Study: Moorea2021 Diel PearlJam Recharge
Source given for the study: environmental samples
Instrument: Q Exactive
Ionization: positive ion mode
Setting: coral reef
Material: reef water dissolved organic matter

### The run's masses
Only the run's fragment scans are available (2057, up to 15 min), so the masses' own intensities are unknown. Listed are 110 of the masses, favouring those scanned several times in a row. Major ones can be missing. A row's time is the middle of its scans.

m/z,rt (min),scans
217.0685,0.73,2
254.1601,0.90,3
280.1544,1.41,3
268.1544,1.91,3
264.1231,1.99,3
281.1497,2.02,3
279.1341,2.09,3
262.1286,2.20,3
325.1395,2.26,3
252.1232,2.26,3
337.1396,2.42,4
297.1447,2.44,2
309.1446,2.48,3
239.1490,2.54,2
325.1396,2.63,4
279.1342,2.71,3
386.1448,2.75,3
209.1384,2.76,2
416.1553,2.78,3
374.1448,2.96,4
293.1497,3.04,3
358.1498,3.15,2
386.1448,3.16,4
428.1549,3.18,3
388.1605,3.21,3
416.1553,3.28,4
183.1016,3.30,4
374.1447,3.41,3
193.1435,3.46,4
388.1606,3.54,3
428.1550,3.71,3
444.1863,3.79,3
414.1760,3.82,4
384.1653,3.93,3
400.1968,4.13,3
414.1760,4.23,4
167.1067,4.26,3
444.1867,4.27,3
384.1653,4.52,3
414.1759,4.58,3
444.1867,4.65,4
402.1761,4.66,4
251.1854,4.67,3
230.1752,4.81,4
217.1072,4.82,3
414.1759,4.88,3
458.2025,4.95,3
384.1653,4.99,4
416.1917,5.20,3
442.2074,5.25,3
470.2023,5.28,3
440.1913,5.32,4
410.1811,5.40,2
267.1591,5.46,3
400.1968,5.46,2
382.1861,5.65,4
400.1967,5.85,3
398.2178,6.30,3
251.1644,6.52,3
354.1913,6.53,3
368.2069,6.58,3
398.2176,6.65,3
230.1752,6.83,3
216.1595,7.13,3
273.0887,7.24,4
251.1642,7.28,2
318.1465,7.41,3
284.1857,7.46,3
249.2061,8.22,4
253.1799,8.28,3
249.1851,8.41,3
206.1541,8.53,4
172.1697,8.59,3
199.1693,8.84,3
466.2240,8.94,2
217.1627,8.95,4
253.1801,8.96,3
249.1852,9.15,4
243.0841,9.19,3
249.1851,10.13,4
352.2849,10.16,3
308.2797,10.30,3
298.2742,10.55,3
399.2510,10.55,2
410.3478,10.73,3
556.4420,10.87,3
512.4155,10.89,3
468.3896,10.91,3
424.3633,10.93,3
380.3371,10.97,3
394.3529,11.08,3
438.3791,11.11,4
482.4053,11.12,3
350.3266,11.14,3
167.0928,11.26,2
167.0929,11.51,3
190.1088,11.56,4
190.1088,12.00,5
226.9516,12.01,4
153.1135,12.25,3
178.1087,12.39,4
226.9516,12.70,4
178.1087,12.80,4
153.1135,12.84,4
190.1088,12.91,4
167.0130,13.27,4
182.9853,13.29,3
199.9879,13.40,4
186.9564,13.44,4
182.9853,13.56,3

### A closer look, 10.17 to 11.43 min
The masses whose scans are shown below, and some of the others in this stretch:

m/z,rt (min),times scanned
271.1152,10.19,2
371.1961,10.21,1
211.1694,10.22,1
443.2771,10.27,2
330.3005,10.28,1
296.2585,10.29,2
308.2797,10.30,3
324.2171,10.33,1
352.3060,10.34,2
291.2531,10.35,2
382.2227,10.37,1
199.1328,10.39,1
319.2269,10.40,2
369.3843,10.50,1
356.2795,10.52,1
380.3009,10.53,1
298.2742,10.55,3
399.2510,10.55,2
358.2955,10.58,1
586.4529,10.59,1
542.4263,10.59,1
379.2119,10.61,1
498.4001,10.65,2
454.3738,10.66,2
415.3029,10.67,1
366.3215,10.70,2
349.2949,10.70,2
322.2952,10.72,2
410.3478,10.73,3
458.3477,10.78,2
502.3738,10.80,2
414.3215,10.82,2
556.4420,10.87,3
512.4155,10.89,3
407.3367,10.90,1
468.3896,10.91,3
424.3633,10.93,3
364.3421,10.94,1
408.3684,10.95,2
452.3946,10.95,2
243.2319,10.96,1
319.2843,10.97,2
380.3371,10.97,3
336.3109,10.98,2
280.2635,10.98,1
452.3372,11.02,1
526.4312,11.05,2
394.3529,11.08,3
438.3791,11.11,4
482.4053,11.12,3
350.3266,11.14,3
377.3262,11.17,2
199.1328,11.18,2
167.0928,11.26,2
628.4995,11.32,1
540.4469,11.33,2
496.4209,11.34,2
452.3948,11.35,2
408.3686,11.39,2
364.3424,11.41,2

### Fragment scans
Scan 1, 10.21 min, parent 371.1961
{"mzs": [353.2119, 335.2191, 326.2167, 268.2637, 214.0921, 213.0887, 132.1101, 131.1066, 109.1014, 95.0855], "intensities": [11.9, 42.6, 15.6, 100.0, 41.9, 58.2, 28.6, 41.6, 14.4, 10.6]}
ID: C18H33ClNaO4+; most likely C18H33ClO4 as [M+Na]+. No structure assigned.

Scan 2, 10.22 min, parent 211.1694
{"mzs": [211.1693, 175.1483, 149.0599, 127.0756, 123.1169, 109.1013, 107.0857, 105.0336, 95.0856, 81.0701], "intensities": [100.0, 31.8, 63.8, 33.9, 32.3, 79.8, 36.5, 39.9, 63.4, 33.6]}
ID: C13H23O2+; most likely C13H22O2 as [M+H]+. No structure assigned. (p = 0.79).
Peak formulas, by exact mass:
- 211.1693 C13H23O2+ precursor
- 175.1483 C13H19+ loss of 2 H2O
- 127.0756 C7H11O2+ loss of C6H12
- 123.1169 C9H15+ loss of C4H8O2
- 109.1013 C8H13+
- 107.0857 C8H11+
- 95.0856 C7H11+
- 81.0701 C6H9+

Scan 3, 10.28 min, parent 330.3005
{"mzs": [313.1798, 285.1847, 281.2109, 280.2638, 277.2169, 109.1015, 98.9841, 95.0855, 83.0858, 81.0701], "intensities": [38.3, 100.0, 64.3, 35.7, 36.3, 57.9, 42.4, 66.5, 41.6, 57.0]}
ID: Ion formula probably C19H40NO3+. (p = 0.58).
Peak formulas, by exact mass:
- 280.2638 C18H34NO+
- 109.1015 C8H13+
- 95.0855 C7H11+
- 83.0858 C6H11+
- 81.0701 C6H9+

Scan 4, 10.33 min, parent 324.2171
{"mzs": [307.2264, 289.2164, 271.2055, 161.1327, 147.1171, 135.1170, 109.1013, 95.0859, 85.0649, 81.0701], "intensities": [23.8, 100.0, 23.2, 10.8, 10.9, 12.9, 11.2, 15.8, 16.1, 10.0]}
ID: Ion formula probably C18H30NO4+. This spectrum alone may not be enough to confirm it. Much of the strong signal is not assigned to this ion.

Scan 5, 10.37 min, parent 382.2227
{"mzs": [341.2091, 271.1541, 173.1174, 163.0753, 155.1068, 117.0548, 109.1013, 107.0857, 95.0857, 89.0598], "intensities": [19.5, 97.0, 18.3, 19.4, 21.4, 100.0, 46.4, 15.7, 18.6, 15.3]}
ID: Ranked ion formulas (unconfirmed): C20H32NO6+, score 0.75. Under C20H32NO6+: peaks explained: 271.1541 C14H23O5+, 173.1174 C9H17O3+, 163.0753 C10H11O2+, 155.1068 C9H15O2+, 117.0548 C5H9O3+, 109.1013 C8H13+, 107.0857 C8H11+, 95.0857 C7H11+, 89.0598 C4H9O2+.

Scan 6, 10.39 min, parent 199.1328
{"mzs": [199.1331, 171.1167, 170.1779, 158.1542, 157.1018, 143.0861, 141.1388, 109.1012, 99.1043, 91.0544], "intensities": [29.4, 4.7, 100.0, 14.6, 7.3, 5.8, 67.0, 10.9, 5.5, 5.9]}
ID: Ion formula C11H19O3+; adduct and structure open. A better scan would help confirm this. Much of the strong signal is not assigned to this ion.

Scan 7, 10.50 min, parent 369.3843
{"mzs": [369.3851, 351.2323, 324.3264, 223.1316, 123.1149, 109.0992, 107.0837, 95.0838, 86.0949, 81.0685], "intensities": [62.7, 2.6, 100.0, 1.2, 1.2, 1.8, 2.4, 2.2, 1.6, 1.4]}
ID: Likely Stearamidopropyl dimethylamine, CCCCCCCCCCCCCCCCCC(=O)NCCCN(C)C or a close isomer (C23H48N2O, [M+H]+). A better scan would help confirm this. (p = 0.73).
Peak formulas, by exact mass:
- 369.3851 C23H49N2O+ precursor
- 324.3264 C21H42NO+ loss of C2H7N

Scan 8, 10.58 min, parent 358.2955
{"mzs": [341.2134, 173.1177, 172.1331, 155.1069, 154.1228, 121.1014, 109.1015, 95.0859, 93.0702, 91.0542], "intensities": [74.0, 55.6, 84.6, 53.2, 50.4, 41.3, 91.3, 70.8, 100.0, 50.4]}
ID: Ion formula probably C20H40NO4+. (p = 0.75).
Peak formulas, by exact mass:
- 173.1177 C9H17O3+
- 172.1331 C9H18NO2+
- 155.1069 C9H15O2+
- 154.1228 C9H16NO+
- 121.1014 C9H13+
- 109.1015 C8H13+
- 95.0859 C7H11+
- 93.0702 C7H9+
- 91.0542 C7H7+

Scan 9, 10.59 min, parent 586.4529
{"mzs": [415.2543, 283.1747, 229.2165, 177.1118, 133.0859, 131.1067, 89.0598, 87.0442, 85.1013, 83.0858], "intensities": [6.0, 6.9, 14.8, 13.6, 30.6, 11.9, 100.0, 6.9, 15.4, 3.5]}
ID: Tentatively CCCCCCCCCCCOCCOCCOCCOCCOCCOCCOCCOCCOCCO or a related isomer (C29H60O10, [M+NH4]+). (p = 0.51). Likely class: Organooxygen compounds.
Peak formulas, by exact mass:
- 415.2543 C18H39O10+
- 283.1747 C12H27O7+
- 229.2165 C14H29O2+
- 177.1118 C8H17O4+
- 133.0859 C6H13O3+
- 131.1067 C7H15O2+
- 89.0598 C4H9O2+
- 87.0442 C4H7O2+
- 85.1013 C6H13+

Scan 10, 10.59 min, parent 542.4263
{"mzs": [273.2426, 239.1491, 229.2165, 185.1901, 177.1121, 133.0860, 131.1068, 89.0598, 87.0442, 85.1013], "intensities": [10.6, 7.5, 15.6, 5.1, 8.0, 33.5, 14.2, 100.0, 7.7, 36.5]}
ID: Tentatively CCCCCCCCCCCOCCOCCOCCOCCOCCOCCOCCOCCO or a related isomer (C27H56O9, [M+NH4]+). (p = 0.50). Likely class: Organooxygen compounds.
Peak formulas, by exact mass:
- 273.2426 C16H33O3+
- 239.1491 C10H23O6+
- 229.2165 C14H29O2+
- 185.1901 C12H25O+
- 177.1121 C8H17O4+
- 133.0860 C6H13O3+
- 131.1068 C7H15O2+
- 89.0598 C4H9O2+
- 87.0442 C4H7O2+
- 85.1013 C6H13+

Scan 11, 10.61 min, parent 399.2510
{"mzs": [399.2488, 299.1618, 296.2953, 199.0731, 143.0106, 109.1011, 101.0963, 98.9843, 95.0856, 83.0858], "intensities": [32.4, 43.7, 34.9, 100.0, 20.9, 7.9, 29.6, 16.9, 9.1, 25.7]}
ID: [M+H]+ of C18H39O7P, probably Tri(butoxyethyl)phosphate, CCCCOCCOP(=O)(OCCOCCCC)OCCOCCCC. (p = 0.90).
Peak formulas, by exact mass:
- 399.2488 C18H40O7P+ precursor
- 299.1618 C12H28O6P+ (piece *OP(=O)(OCCOCCCC)OCCOCCCC)
- 199.0731 C6H16O5P+
- 143.0106 C2H8O5P+
- 109.1011 C8H13+
- 101.0963 C6H13O+ (piece *CCOCCCC)
- 98.9843 H4O4P+
- 95.0856 C7H11+
- 83.0858 C6H11+
Ranked candidates for C18H39O7P [M+H]+:
- Tri(butoxyethyl)phosphate, CCCCOCCOP(=O)(OCCOCCCC)OCCOCCCC (0.90)
- something else (0.10)

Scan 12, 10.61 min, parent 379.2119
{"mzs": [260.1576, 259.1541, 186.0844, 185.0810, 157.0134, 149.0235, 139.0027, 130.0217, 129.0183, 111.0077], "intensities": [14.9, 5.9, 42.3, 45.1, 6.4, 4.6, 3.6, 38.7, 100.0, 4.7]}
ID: C21H31O6+; most likely C21H30O6 as [M+H]+. No structure assigned. This ion alone may not settle the call. (p = 0.71).
Peak formulas, by exact mass:
- 259.1541 C13H23O5+
- 185.0810 C9H13O4+
- 157.0134 C6H5O5+
- 149.0235 C8H5O3+
- 129.0183 C5H5O4+
- 111.0077 C5H3O3+

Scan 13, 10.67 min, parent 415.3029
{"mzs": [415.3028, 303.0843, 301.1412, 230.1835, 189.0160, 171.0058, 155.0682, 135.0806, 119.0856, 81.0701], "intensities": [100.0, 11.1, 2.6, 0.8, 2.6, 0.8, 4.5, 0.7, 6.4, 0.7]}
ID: Ion formula C21H44NaO6+; adduct and structure open. This ion alone may not settle the call.

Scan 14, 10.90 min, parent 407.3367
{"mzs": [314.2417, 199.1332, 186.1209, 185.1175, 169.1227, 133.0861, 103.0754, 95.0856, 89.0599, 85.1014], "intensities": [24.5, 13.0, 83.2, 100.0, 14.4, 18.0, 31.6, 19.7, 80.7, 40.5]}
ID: Tentatively Laureth-5, CCCCCCCCCCCCOCCOCCOCCOCCOCCO or a related isomer (C22H46O6, [M+H]+). (p = 0.54).
Peak formulas, by exact mass:
- 199.1332 C11H19O3+
- 185.1175 C10H17O3+
- 169.1227 C10H17O2+
- 103.0754 C5H11O2+
- 95.0856 C7H11+
- 85.1014 C6H13+

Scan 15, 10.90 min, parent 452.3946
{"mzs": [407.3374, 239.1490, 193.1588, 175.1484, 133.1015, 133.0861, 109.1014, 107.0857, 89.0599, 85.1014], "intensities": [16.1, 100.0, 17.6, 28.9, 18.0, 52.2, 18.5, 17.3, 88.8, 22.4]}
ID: C24H54NO6+; most likely C24H50O6 as [M+NH4]+. No structure assigned. (p = 0.74).
Peak formulas, by exact mass:
- 407.3374 C22H47O6+ loss of C2H7N
- 239.1490 C10H23O6+
- 193.1588 C13H21O+
- 175.1484 C13H19+
- 133.1015 C10H13+
- 109.1014 C8H13+
- 107.0857 C8H11+
- 85.1014 C6H13+
Ranked candidates for C24H50O6 [M+NH4]+:
- CCCCCCCCCCCCCCOCCOCCOCCOCCOCCO (0.29)
- something else (0.71)

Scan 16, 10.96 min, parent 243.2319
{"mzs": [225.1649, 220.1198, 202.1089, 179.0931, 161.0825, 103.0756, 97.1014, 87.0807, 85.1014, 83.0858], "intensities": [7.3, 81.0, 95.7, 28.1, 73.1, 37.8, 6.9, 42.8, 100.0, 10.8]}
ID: C15H31O2+; most likely C15H30O2 as [M+H]+. No structure assigned. Much of the strong signal is not assigned to this ion.

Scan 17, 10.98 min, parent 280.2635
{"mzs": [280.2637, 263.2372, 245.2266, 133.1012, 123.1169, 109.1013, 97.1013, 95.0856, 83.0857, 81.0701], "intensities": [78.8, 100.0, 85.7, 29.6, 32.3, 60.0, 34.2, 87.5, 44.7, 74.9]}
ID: Tentatively the lipid FA 18:2 amide (C18H33NO, [M+H]+). (p = 0.65).
Peak formulas, by exact mass:
- 280.2637 C18H34NO+ precursor
- 263.2372 C18H31O+ loss of NH3
- 245.2266 C18H29+ loss of H2O + NH3
- 133.1012 C10H13+
- 123.1169 C9H15+
- 109.1013 C8H13+
- 97.1013 C7H13+
- 95.0856 C7H11+
- 83.0857 C6H11+
- 81.0701 C6H9+

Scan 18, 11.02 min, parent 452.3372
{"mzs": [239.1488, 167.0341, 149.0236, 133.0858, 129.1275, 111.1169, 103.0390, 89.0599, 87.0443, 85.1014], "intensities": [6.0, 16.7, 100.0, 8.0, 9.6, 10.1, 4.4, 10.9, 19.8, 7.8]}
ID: Ion formula probably C26H46NO5+. (p = 0.68).
Peak formulas, by exact mass:
- 167.0341 C8H7O4+
- 149.0236 C8H5O3+
- 129.1275 C8H17O+
- 111.1169 C8H15+
- 103.0390 C4H7O3+
- 87.0443 C4H7O2+
- 85.1014 C6H13+

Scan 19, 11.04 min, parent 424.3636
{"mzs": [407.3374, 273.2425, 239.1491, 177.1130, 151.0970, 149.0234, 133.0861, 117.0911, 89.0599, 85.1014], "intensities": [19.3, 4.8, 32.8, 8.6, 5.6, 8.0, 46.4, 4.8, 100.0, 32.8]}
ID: Comes out with scan 14, and the two masses fit one molecule, C22H46O6, as [M+H]+ there and [M+NH4]+ here. Likely Laureth-5, CCCCCCCCCCCCOCCOCCOCCOCCOCCO or a close isomer (C22H46O6, [M+NH4]+). (p = 0.80). Likely class: Organooxygen compounds.
Peak formulas, by exact mass:
- 407.3374 C22H47O6+ loss of NH3
- 239.1491 C10H23O6+
- 151.0970 C6H15O4+
- 117.0911 C6H13O2+
- 85.1014 C6H13+

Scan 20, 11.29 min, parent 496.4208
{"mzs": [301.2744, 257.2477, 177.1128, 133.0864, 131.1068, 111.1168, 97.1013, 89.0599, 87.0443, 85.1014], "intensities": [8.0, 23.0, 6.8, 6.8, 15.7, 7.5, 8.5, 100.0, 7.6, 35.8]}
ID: Tentatively 3,6,9,12,15,18-Hexaoxadotriacontan-1-ol, CCCCCCCCCCCCCCOCCOCCOCCOCCOCCOCCO or a related isomer (C26H54O7, [M+NH4]+). (p = 0.53).
Peak formulas, by exact mass:
- 257.2477 C16H33O2+
- 131.1068 C7H15O2+
- 111.1168 C8H15+
- 97.1013 C7H13+
- 87.0443 C4H7O2+
- 85.1014 C6H13+
Ranked candidates for C26H54O7 [M+NH4]+:
- 3,6,9,12,15,18-Hexaoxadotriacontan-1-ol, CCCCCCCCCCCCCCOCCOCCOCCOCCOCCOCCO (0.29)
- CCCCCCCCCCCCOCCOCCOCCOCCOCC(C)OCC(C)O (in silico) (0.04)
- something else (0.67)

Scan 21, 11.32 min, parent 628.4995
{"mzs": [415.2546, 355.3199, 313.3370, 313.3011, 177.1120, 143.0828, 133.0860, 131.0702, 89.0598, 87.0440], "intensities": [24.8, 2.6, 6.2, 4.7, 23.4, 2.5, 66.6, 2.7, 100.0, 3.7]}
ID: Tentatively CCCCCCCCCCCCCCOCCOCCOCCOCCOCCOCCOCCOCCOCCO or a related isomer (C32H66O10, [M+NH4]+). (p = 0.66).
Peak formulas, by exact mass:
- 415.2546 C18H39O10+
- 177.1120 C8H17O4+
- 133.0860 C6H13O3+
- 89.0598 C4H9O2+

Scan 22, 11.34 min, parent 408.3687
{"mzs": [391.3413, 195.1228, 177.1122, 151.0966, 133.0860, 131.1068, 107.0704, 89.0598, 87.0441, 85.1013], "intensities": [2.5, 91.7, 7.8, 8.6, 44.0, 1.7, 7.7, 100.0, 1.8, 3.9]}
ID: Tentatively 2-[2-[2-(2-tetradecoxyethoxy)ethoxy]ethoxy]ethanol, CCCCCCCCCCCCCCOCCOCCOCCOCCO or a related isomer (C22H46O5, [M+NH4]+). (p = 0.65).
Peak formulas, by exact mass:
- 195.1228 C8H19O5+
- 151.0966 C6H15O4+
- 107.0704 C4H11O3+

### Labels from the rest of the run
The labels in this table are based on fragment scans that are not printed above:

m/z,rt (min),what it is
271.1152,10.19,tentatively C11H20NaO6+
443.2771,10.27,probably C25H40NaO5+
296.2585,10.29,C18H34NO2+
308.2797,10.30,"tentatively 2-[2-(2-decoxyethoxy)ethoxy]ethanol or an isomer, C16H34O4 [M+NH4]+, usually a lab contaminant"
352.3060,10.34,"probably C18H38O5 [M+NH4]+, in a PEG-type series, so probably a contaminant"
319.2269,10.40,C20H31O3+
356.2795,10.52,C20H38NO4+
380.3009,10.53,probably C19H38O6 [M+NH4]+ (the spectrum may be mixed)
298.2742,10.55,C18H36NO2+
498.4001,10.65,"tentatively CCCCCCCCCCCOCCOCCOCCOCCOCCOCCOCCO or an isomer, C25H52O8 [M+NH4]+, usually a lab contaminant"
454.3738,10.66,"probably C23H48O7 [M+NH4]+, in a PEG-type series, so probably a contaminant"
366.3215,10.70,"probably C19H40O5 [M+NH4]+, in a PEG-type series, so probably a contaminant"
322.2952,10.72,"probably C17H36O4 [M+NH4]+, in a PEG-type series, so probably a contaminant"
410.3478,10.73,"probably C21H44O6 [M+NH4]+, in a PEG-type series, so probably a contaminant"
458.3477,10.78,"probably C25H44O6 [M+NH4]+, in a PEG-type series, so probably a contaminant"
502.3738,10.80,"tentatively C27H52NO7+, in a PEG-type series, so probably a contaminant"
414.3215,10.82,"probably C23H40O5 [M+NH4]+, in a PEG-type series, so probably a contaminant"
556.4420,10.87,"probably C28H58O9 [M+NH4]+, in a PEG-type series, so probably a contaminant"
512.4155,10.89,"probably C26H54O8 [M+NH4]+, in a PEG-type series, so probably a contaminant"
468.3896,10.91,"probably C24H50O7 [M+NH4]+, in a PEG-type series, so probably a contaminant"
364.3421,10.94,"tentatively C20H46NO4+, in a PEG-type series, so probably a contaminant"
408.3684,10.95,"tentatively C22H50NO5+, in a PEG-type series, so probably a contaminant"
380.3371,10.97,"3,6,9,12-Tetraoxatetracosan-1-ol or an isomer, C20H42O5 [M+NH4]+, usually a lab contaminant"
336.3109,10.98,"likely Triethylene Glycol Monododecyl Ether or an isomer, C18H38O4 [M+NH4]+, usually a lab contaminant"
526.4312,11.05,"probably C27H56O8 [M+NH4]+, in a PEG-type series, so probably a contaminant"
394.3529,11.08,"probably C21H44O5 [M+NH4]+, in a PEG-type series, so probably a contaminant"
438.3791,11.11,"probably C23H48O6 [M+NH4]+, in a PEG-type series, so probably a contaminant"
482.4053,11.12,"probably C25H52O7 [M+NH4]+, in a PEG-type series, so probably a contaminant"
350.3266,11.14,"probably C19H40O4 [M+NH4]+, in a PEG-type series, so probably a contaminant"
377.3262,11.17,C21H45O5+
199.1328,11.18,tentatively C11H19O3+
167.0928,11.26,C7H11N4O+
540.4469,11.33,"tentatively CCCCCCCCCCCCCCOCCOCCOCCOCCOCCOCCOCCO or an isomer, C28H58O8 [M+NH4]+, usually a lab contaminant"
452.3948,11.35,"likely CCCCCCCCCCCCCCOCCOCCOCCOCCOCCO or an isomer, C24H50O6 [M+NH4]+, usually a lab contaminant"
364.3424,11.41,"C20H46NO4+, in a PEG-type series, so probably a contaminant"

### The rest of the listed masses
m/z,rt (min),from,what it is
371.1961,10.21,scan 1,probably C18H33ClO4 [M+Na]+
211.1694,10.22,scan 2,probably C13H22O2 [M+H]+
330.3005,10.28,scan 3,tentatively C19H40NO3+
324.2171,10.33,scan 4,tentatively C18H30NO4+ (the spectrum may be mixed)
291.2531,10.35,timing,"probably [M+H]+ of the molecule that gives 308.2797 (tentatively 2-[2-(2-decoxyethoxy)ethoxy]ethanol or an isomer), usually a lab contaminant"
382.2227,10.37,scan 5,not assigned
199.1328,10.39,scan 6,probably C11H19O3+ (the spectrum may be mixed)
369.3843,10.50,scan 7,"likely Stearamidopropyl dimethylamine or an isomer, C23H48N2O [M+H]+, usually a lab contaminant"
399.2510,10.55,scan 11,"likely Tri(butoxyethyl)phosphate, C18H39O7P [M+H]+, usually a lab contaminant"
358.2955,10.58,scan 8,tentatively C20H40NO4+
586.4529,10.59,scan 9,"tentatively CCCCCCCCCCCOCCOCCOCCOCCOCCOCCOCCOCCOCCO or an isomer, C29H60O10 [M+NH4]+, usually a lab contaminant"
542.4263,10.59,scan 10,"tentatively CCCCCCCCCCCOCCOCCOCCOCCOCCOCCOCCOCCO or an isomer, C27H56O9 [M+NH4]+, usually a lab contaminant"
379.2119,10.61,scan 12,probably C21H30O6 [M+H]+
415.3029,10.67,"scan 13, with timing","probably [M+Na]+ of the molecule that gives 410.3478 (C21H44O6), in a PEG-type series, so probably a contaminant"
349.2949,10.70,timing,"probably [M+H]+ of the molecule that gives 366.3215 (C19H40O5), in a PEG-type series, so probably a contaminant"
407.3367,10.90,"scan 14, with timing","probably [M+H]+ of the molecule that gives 424.3633 (likely Laureth-5 or an isomer), usually a lab contaminant"
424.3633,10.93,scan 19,"likely Laureth-5 or an isomer, C22H46O6 [M+NH4]+, usually a lab contaminant"
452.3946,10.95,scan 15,"probably C24H50O6 [M+NH4]+, in a PEG-type series, so probably a contaminant"
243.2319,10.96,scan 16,probably C15H30O2 [M+H]+ (the spectrum may be mixed)
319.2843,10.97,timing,"probably [M+H]+ of the molecule that gives 336.3109 (likely Triethylene Glycol Monododecyl Ether or an isomer), usually a lab contaminant"
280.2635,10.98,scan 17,"tentatively FA 18:2 amide, C18H33NO [M+H]+"
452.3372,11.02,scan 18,tentatively C26H46NO5+
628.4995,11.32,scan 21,"tentatively CCCCCCCCCCCCCCOCCOCCOCCOCCOCCOCCOCCOCCOCCO or an isomer, C32H66O10 [M+NH4]+, usually a lab contaminant"
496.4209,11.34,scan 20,"tentatively 3,6,9,12,15,18-Hexaoxadotriacontan-1-ol or an isomer, C26H54O7 [M+NH4]+, usually a lab contaminant"
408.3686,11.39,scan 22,"tentatively 2-[2-[2-(2-tetradecoxyethoxy)ethoxy]ethoxy]ethanol or an isomer, C22H46O5 [M+NH4]+, usually a lab contaminant"

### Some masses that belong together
- At 10.30 min, 2 masses probably come from one molecule, tentatively 2-[2-(2-decoxyethoxy)ethoxy]ethanol or an isomer (C16H34O4), usually a lab contaminant: 308.2797 [M+NH4]+ and 291.2531 [M+H]+.
- At 10.70 min, 2 masses probably come from one molecule, C19H40O5, in a PEG-type series, so probably a contaminant: 366.3215 [M+NH4]+ and 349.2949 [M+H]+.
- At 10.73 min, 2 masses probably come from one molecule, C21H44O6, in a PEG-type series, so probably a contaminant: 410.3478 [M+NH4]+ and 415.3029 [M+Na]+.
- At 10.93 min, 2 masses probably come from one molecule, likely Laureth-5 or an isomer (C22H46O6), usually a lab contaminant: 424.3633 [M+NH4]+ and 407.3367 [M+H]+.
- At 10.98 min, 2 masses probably come from one molecule, likely Triethylene Glycol Monododecyl Ether or an isomer (C18H38O4), usually a lab contaminant: 336.3109 [M+NH4]+ and 319.2843 [M+H]+.